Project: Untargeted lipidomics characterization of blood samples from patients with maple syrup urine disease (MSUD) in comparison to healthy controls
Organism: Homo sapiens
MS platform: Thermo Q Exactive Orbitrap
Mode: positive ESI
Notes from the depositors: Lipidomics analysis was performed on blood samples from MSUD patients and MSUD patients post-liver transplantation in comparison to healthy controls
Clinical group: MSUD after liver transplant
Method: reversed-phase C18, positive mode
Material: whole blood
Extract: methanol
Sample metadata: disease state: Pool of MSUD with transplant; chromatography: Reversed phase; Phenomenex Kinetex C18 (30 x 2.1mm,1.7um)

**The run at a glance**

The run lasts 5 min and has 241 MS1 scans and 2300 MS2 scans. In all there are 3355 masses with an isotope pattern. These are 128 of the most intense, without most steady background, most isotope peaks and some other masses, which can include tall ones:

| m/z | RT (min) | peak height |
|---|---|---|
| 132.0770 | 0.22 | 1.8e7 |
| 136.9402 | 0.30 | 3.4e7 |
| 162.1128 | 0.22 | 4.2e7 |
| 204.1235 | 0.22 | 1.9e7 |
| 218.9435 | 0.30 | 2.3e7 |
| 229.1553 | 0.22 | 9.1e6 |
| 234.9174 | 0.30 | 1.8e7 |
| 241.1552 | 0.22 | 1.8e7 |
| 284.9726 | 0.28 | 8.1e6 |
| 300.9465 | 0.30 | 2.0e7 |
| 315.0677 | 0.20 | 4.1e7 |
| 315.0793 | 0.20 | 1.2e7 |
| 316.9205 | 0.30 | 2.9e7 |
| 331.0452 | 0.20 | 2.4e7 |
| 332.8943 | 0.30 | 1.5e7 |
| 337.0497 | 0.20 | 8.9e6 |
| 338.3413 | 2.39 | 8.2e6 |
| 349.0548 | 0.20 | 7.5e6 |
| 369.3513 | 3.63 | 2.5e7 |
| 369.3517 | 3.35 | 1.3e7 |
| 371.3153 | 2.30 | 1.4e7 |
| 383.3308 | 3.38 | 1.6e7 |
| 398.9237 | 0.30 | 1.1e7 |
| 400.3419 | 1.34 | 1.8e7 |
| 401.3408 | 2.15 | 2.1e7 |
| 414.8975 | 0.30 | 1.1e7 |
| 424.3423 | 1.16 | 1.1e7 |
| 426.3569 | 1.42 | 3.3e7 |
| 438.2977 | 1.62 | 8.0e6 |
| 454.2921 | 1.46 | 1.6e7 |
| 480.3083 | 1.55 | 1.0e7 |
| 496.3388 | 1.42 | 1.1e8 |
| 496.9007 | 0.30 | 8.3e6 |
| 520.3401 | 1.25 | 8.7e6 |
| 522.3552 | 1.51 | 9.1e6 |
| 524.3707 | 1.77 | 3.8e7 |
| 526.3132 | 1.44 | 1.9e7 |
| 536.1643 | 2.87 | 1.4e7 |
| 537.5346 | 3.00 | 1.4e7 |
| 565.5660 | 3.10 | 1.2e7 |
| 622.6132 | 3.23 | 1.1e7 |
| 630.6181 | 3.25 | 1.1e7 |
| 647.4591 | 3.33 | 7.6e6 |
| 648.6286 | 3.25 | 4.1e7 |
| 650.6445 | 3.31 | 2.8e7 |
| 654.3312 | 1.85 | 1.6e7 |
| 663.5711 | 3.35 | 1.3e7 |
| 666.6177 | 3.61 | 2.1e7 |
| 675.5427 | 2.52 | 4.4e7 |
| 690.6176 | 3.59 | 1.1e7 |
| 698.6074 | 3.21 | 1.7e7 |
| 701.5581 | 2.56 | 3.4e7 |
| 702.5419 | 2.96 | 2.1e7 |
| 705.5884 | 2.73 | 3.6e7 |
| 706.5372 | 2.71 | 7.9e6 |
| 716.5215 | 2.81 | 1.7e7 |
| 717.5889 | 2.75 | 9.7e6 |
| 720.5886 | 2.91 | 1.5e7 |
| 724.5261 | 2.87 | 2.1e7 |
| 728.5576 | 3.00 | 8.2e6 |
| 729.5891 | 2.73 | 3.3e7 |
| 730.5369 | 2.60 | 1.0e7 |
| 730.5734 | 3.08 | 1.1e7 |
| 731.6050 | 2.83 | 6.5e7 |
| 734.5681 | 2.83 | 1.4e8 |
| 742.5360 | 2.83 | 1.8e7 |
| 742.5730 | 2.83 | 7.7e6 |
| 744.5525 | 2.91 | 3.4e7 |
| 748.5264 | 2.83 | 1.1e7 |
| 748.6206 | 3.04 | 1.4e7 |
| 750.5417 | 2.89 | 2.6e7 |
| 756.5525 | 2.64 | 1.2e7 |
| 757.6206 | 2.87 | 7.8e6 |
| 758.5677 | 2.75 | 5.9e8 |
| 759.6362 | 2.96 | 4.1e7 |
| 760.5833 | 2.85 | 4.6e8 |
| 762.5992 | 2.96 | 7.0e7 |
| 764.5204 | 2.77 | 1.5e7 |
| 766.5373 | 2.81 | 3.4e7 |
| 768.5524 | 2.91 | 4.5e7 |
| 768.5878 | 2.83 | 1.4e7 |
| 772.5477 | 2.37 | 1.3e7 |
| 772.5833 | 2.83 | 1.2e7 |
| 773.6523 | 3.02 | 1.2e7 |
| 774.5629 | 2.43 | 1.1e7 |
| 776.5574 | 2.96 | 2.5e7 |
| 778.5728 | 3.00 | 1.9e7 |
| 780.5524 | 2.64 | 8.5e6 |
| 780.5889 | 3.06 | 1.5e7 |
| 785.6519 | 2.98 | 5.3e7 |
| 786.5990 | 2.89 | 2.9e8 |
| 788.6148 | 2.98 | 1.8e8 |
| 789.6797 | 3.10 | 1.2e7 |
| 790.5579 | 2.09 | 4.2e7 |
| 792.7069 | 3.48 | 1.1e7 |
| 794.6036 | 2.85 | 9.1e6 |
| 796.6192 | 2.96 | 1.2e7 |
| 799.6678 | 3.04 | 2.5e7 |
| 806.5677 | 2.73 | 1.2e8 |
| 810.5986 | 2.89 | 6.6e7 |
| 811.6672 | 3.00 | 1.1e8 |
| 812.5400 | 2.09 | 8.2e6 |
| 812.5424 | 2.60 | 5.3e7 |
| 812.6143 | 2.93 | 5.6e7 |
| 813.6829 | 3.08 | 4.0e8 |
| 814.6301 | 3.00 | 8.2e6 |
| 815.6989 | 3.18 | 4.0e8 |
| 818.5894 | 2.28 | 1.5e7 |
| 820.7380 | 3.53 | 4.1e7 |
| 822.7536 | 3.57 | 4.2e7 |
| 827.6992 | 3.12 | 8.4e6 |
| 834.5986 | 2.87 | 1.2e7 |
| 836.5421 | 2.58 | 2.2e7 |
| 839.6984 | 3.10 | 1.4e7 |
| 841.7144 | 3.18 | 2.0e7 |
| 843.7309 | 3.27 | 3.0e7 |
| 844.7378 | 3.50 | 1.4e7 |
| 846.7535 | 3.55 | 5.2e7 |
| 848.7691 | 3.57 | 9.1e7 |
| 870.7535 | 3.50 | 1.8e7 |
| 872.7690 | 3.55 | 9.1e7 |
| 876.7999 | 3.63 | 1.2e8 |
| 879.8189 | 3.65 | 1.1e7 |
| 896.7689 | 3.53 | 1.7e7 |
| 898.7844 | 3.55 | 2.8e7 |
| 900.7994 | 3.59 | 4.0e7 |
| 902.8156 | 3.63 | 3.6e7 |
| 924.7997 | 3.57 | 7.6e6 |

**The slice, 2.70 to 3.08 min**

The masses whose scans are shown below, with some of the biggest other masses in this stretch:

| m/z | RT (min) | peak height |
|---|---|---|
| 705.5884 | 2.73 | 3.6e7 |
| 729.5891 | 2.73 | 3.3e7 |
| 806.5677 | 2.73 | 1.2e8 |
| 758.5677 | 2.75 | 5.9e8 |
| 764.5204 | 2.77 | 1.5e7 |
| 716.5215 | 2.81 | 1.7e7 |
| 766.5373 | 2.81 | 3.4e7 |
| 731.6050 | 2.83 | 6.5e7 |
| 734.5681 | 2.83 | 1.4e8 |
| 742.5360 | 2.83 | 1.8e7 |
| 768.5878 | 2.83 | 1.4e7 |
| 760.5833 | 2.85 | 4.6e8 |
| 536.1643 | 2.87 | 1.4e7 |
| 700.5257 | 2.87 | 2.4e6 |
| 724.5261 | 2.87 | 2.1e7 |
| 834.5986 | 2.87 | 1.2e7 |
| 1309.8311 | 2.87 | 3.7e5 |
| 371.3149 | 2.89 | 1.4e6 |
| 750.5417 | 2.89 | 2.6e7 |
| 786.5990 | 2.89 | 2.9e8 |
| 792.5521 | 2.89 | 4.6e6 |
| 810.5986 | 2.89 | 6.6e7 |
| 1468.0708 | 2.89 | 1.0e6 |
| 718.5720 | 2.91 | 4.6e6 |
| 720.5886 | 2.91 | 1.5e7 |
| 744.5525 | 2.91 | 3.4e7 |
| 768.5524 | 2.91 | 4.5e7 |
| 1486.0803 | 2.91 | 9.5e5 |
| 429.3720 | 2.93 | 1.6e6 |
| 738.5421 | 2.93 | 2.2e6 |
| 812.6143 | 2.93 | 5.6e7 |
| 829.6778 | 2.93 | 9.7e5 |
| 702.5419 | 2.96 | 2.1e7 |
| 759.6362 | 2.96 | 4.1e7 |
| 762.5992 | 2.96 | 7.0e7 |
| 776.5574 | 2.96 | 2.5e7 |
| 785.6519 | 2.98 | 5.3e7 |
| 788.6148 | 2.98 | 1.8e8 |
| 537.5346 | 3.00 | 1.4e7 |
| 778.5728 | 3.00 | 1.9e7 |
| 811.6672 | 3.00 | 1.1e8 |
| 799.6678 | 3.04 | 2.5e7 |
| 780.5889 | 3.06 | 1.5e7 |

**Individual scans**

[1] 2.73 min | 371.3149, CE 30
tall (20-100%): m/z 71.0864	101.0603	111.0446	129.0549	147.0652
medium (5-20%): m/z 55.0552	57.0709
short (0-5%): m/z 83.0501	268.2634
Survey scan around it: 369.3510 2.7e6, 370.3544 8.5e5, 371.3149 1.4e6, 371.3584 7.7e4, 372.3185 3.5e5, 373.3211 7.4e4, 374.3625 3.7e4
Putatively Di(2-ethylhexyl) adipate (C22H42O4, [M+H]+): CCCCC(CC)COC(=O)CCCCC(=O)OCC(CC)CCCC.
Peaks:
- 147.0652 = C6H11O4+
- 129.0549 = C6H9O3+
- 111.0446 = C6H7O2+
- 101.0603 = C5H9O2+
- 83.0501 = C5H7O+
- 71.0864 = C5H11+
- 57.0709 = C4H9+ from *CCCC
- 55.0552 = C4H7+

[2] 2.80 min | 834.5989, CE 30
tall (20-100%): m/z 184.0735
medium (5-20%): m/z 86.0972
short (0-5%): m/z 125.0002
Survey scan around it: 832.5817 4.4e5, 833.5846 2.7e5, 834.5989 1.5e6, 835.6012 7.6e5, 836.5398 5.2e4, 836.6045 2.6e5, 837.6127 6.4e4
[M+H]+ of PC 40:6, C48H84NO8P. Estimated probability 0.98.
Peaks:
- 184.0735 = C5H15NO4P+
- 125.0002 = C2H6O4P+
- 86.0972 = C5H12N+

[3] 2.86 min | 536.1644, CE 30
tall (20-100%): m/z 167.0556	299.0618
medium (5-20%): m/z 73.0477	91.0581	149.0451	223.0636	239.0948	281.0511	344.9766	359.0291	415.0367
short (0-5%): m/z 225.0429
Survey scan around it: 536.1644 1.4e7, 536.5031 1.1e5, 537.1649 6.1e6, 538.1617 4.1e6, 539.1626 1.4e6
Likely siloxane background ion. Estimated probability 0.95.

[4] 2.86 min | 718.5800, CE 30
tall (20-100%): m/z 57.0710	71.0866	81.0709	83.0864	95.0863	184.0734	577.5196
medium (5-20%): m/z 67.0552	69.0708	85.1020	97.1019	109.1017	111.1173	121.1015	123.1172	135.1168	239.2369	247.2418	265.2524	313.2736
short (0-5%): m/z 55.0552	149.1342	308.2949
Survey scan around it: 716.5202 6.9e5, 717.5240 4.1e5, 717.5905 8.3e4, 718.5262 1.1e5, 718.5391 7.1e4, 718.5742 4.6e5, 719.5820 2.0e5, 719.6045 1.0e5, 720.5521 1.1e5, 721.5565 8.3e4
By mass alone: 135.1168 C10H15+, 123.1172 C9H15+, 121.1015 C9H13+, 111.1173 C8H15+, 109.1017 C8H13+, 97.1019 C7H13+, 95.0863 C7H11+, 85.1020 C6H13+, 83.0864 C6H11+, 81.0709 C6H9+, 71.0866 C5H11+, 69.0708 C5H9+, 67.0552 C5H7+, 57.0710 C4H9+.

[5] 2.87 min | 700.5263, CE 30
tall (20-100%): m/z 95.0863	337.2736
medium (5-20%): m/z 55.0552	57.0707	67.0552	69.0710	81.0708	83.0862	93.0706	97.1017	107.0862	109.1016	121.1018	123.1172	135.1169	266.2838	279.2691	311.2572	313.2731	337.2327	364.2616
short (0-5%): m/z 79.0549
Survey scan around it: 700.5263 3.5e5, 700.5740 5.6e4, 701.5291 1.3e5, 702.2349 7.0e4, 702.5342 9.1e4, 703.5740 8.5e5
Composition C39H75NO7P+; not identified further.

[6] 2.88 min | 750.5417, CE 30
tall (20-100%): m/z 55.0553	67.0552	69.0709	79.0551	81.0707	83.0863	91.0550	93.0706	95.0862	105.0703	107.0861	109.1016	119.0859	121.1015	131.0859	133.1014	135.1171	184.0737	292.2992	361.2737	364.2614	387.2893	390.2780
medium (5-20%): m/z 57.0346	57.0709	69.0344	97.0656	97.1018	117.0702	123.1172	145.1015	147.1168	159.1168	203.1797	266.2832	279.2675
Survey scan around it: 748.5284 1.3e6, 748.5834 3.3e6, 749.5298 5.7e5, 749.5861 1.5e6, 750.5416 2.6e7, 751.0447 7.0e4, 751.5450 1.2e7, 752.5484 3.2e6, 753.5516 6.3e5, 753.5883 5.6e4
Composition C43H77NO7P+; not identified further. Estimated probability 0.96.
Peaks:
- 390.2780 = C20H41NO4P+
- 364.2614 = C18H39NO4P+
- 203.1797 = C15H23+
- 184.0737 = C5H15NO4P+
- 159.1168 = C12H15+
- 147.1168 = C11H15+
- 145.1015 = C11H13+
- 135.1171 = C10H15+
- 133.1014 = C10H13+
- 131.0859 = C10H11+
- 123.1172 = C9H15+
- 121.1015 = C9H13+
- 119.0859 = C9H11+
- 117.0702 = C9H9+
- 109.1016 = C8H13+
- 107.0861 = C8H11+
- 105.0703 = C8H9+
- 97.1018 = C7H13+
- 97.0656 = C6H9O+
- 95.0862 = C7H11+
- 93.0706 = C7H9+
- 91.0550 = C7H7+
- 83.0863 = C6H11+
- 81.0707 = C6H9+
- 79.0551 = C6H7+
- 69.0709 = C5H9+
- 69.0344 = C4H5O+
- 67.0552 = C5H7+
- 57.0709 = C4H9+
- 57.0346 = C3H5O+
- 55.0553 = C4H7+

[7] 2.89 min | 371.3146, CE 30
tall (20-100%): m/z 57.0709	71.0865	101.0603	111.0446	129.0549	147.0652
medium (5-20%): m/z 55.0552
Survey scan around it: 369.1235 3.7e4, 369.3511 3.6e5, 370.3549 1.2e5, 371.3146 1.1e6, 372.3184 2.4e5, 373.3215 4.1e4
Putatively Di(2-ethylhexyl) adipate (C22H42O4, [M+H]+): CCCCC(CC)COC(=O)CCCCC(=O)OCC(CC)CCCC. Compound class: Lipids and lipid-like molecules > Fatty Acyls.
Peaks:
- 147.0652 = C6H11O4+
- 129.0549 = C6H9O3+
- 111.0446 = C6H7O2+
- 101.0603 = C5H9O2+
- 71.0865 = C5H11+
- 57.0709 = C4H9+ from *CCCC
- 55.0552 = C4H7+

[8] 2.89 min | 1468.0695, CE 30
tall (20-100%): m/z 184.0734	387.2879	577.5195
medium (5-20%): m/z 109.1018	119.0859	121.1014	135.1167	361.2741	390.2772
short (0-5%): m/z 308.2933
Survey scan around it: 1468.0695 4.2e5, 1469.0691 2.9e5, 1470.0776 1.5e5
By mass alone: 135.1167 C10H15+, 121.1014 C9H13+, 119.0859 C9H11+, 109.1018 C8H13+.

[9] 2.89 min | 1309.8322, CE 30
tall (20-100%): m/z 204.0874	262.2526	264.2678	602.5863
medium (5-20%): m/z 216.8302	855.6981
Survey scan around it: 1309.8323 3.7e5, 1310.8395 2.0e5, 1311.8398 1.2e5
Ion formula probably C66H121N2O23+. A better scan would help confirm this.

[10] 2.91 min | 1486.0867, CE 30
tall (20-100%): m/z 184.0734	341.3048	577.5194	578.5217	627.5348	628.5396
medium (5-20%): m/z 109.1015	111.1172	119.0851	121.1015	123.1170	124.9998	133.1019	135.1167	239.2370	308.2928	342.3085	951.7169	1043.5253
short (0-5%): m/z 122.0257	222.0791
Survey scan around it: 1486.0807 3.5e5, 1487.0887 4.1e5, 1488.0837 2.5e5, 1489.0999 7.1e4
Composition C80H156N2NaO16P2+; not identified further. This ion alone may not settle the call. Some main peaks are unassigned, so the spectrum may be mixed.

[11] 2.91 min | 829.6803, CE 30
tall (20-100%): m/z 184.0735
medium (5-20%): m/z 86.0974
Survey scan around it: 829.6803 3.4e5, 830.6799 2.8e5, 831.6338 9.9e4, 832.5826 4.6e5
Ion formula probably C47H94N2O7P+. Estimated probability 0.64.
Peaks:
- 184.0735 = C5H15NO4P+
- 86.0974 = C5H12N+

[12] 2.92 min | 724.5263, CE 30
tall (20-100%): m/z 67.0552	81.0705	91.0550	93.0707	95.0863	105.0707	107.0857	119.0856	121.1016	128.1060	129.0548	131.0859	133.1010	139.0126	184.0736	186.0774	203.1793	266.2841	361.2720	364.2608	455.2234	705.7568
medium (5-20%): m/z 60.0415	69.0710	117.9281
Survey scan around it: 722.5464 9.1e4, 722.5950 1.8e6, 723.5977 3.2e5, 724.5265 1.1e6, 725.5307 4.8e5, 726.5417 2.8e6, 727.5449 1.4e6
Composition C41H75NO7P+; not identified further. Estimated probability 0.99. Likely class: Glycerophospholipids.
Peaks:
- 455.2234 = C23H36O7P+
- 186.0774 = C8H12NO4+
- 184.0736 = C5H15NO4P+
- 133.1010 = C10H13+
- 131.0859 = C10H11+
- 129.0548 = C6H9O3+
- 121.1016 = C9H13+
- 119.0856 = C9H11+
- 107.0857 = C8H11+
- 105.0707 = C8H9+
- 95.0863 = C7H11+
- 93.0707 = C7H9+
- 91.0550 = C7H7+
- 81.0705 = C6H9+
- 69.0710 = C5H9+
- 67.0552 = C5H7+

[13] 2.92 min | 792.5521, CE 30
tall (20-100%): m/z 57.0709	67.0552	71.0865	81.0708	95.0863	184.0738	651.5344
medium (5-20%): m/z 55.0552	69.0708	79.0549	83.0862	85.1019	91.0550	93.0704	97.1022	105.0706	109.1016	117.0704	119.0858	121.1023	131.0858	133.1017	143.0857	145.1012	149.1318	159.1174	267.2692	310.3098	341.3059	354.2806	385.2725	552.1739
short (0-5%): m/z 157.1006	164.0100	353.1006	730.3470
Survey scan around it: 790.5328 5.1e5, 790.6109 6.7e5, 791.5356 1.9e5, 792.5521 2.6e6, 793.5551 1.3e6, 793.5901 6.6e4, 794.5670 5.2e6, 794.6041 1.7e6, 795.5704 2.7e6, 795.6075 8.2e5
Composition C45H79NO8P+; not identified further. Estimated probability 1.00.
Peaks:
- 385.2725 = C18H42O6P+
- 354.2806 = C24H36NO+
- 341.3059 = C21H41O3+
- 267.2692 = C18H35O+
- 184.0738 = C5H15NO4P+
- 159.1174 = C12H15+
- 145.1012 = C11H13+
- 143.0857 = C11H11+
- 133.1017 = C10H13+
- 131.0858 = C10H11+
- 121.1023 = C9H13+
- 119.0858 = C9H11+
- 117.0704 = C9H9+
- 109.1016 = C8H13+
- 105.0706 = C8H9+
- 97.1022 = C7H13+
- 95.0863 = C7H11+
- 93.0704 = C7H9+
- 91.0550 = C7H7+
- 85.1019 = C6H13+
- 83.0862 = C6H11+
- 81.0708 = C6H9+
- 79.0549 = C6H7+
- 71.0865 = C5H11+
- 69.0708 = C5H9+
- 67.0552 = C5H7+
- 57.0709 = C4H9+
- 55.0552 = C4H7+

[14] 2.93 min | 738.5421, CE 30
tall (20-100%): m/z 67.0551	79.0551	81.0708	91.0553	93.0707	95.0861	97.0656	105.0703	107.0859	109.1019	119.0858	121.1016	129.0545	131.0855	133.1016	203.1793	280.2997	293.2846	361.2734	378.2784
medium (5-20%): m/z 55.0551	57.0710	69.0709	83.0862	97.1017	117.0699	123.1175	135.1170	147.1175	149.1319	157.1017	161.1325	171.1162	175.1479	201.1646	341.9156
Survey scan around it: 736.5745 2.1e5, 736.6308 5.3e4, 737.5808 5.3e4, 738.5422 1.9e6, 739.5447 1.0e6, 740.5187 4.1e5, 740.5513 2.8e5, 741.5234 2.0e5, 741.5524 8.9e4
Composition C42H77NO7P+; not identified further. Estimated probability 1.00. Likely class: Glycerophospholipids.
Peaks:
- 378.2784 = C19H41NO4P+
- 293.2846 = C20H37O+
- 201.1646 = C15H21+
- 161.1325 = C12H17+
- 157.1017 = C12H13+
- 147.1175 = C11H15+
- 135.1170 = C10H15+
- 133.1016 = C10H13+
- 131.0855 = C10H11+
- 129.0545 = C6H9O3+
- 123.1175 = C9H15+
- 121.1016 = C9H13+
- 119.0858 = C9H11+
- 117.0699 = C9H9+
- 109.1019 = C8H13+
- 107.0859 = C8H11+
- 105.0703 = C8H9+
- 97.1017 = C7H13+
- 97.0656 = C6H9O+
- 95.0861 = C7H11+
- 93.0707 = C7H9+
- 91.0553 = C7H7+
- 83.0862 = C6H11+
- 81.0708 = C6H9+
- 79.0551 = C6H7+
- 69.0709 = C5H9+
- 67.0551 = C5H7+
- 57.0710 = C4H9+
- 55.0551 = C4H7+

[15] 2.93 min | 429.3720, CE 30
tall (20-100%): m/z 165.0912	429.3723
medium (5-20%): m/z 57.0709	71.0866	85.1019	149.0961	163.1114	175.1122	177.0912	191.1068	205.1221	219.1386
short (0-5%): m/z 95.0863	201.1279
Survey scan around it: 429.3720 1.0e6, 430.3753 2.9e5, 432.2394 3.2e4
Composition C29H49O2+; not identified further. Estimated probability 0.99. Likely class: Prenol lipids.
Peaks:
- 429.3723 = C29H49O2+ precursor
- 219.1386 = C14H19O2+
- 201.1279 = C14H17O+
- 191.1068 = C12H15O2+
- 177.0912 = C11H13O2+
- 175.1122 = C12H15O+
- 165.0912 = C10H13O2+
- 149.0961 = C10H13O+
- 95.0863 = C7H11+
- 85.1019 = C6H13+
- 71.0866 = C5H11+
- 57.0709 = C4H9+
Candidates, with the chance of each:
- Cc1c(C)c2c(c(C)c1O)C=CC(C)(CCCC(C)CCCC(C)CCCC(C)C)O2 as [M+H]+ (12%)
- Tocopherylquinone, CC1=C(C)C(=O)C(CCC(C)(O)CCCC(C)CCCC(C)CCCC(C)C)=C(C)C1=O as [M+H-H2O]+ (9%)
- Cc1c(C)c2c(c(C)c1O)CCC(C)(CCCC(C)CCCC(C)CCCC(C)(C)O)O2 as [M+H-H2O]+ (4%)
- 13-hydroxy-alpha-tocopherol, Cc1c(C)c2c(c(C)c1O)CCC(C)(CCCC(C)CCCC(C)CCCC(C)CO)O2 as [M+H-H2O]+ (3%)
- other (72%)

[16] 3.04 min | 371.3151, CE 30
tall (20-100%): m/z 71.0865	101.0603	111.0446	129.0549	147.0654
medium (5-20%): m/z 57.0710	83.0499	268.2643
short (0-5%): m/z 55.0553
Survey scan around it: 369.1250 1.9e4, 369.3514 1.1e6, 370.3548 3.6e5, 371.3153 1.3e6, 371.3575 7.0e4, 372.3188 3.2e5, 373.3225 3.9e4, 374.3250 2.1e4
Neutral formula C22H42O4 ([M+H]+); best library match Di(2-ethylhexyl) adipate, SMILES CCCCC(CC)COC(=O)CCCCC(=O)OCC(CC)CCCC. Compound class: Lipids and lipid-like molecules > Fatty Acyls.
Peaks:
- 147.0654 = C6H11O4+
- 129.0549 = C6H9O3+
- 111.0446 = C6H7O2+
- 101.0603 = C5H9O2+
- 83.0499 = C5H7O+
- 71.0865 = C5H11+
- 57.0710 = C4H9+ from *CCCC
- 55.0553 = C4H7+

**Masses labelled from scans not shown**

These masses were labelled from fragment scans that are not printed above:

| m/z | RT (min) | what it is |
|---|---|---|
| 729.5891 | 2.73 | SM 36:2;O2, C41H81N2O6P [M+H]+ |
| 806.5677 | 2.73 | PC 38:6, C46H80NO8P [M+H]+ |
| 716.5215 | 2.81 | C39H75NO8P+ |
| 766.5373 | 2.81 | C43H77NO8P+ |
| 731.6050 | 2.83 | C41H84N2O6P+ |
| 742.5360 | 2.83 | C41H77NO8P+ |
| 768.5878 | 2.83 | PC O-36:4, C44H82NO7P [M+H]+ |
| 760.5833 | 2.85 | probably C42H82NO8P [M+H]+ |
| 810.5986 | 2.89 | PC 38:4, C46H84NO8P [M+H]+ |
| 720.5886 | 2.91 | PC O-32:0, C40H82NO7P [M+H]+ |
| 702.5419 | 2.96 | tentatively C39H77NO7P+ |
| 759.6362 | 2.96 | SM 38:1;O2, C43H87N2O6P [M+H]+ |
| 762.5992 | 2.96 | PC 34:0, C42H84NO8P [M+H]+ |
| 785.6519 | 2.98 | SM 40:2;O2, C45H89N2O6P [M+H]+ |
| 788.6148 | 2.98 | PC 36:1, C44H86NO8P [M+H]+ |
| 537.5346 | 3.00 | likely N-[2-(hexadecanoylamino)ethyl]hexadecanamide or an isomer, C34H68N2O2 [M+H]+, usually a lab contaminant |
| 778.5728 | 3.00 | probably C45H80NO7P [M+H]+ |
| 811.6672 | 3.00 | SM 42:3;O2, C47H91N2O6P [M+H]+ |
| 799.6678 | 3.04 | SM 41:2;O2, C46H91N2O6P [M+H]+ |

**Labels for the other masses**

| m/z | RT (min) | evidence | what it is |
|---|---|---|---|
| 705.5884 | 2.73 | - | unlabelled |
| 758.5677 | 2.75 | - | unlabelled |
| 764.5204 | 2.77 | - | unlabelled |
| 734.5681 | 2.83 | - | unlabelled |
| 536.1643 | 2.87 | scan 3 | probably a siloxane background ion |
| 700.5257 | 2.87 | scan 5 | probably C39H75NO7P+ |
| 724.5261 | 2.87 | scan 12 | C41H75NO7P+ |
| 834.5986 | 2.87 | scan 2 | PC 40:6, C48H84NO8P [M+H]+ |
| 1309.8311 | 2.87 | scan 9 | tentatively C66H121N2O23+ |
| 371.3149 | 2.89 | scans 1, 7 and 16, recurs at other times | putatively Di(2-ethylhexyl) adipate, C22H42O4 [M+H]+, usually a lab contaminant (perhaps background, or a peak's tail) |
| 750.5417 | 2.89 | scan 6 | C43H77NO7P+ |
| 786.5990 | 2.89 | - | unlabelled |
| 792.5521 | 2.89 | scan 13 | C45H79NO8P+ |
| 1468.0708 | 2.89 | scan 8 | unlabelled |
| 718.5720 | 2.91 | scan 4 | unlabelled |
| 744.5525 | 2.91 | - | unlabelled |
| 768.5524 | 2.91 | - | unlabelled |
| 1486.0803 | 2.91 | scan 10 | probably C80H156N2NaO16P2+ (the spectrum may be mixed) |
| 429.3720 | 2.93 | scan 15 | C29H49O2+ |
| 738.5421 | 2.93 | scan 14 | C42H77NO7P+ |
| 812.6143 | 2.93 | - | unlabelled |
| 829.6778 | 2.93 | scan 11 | tentatively C47H94N2O7P+ |
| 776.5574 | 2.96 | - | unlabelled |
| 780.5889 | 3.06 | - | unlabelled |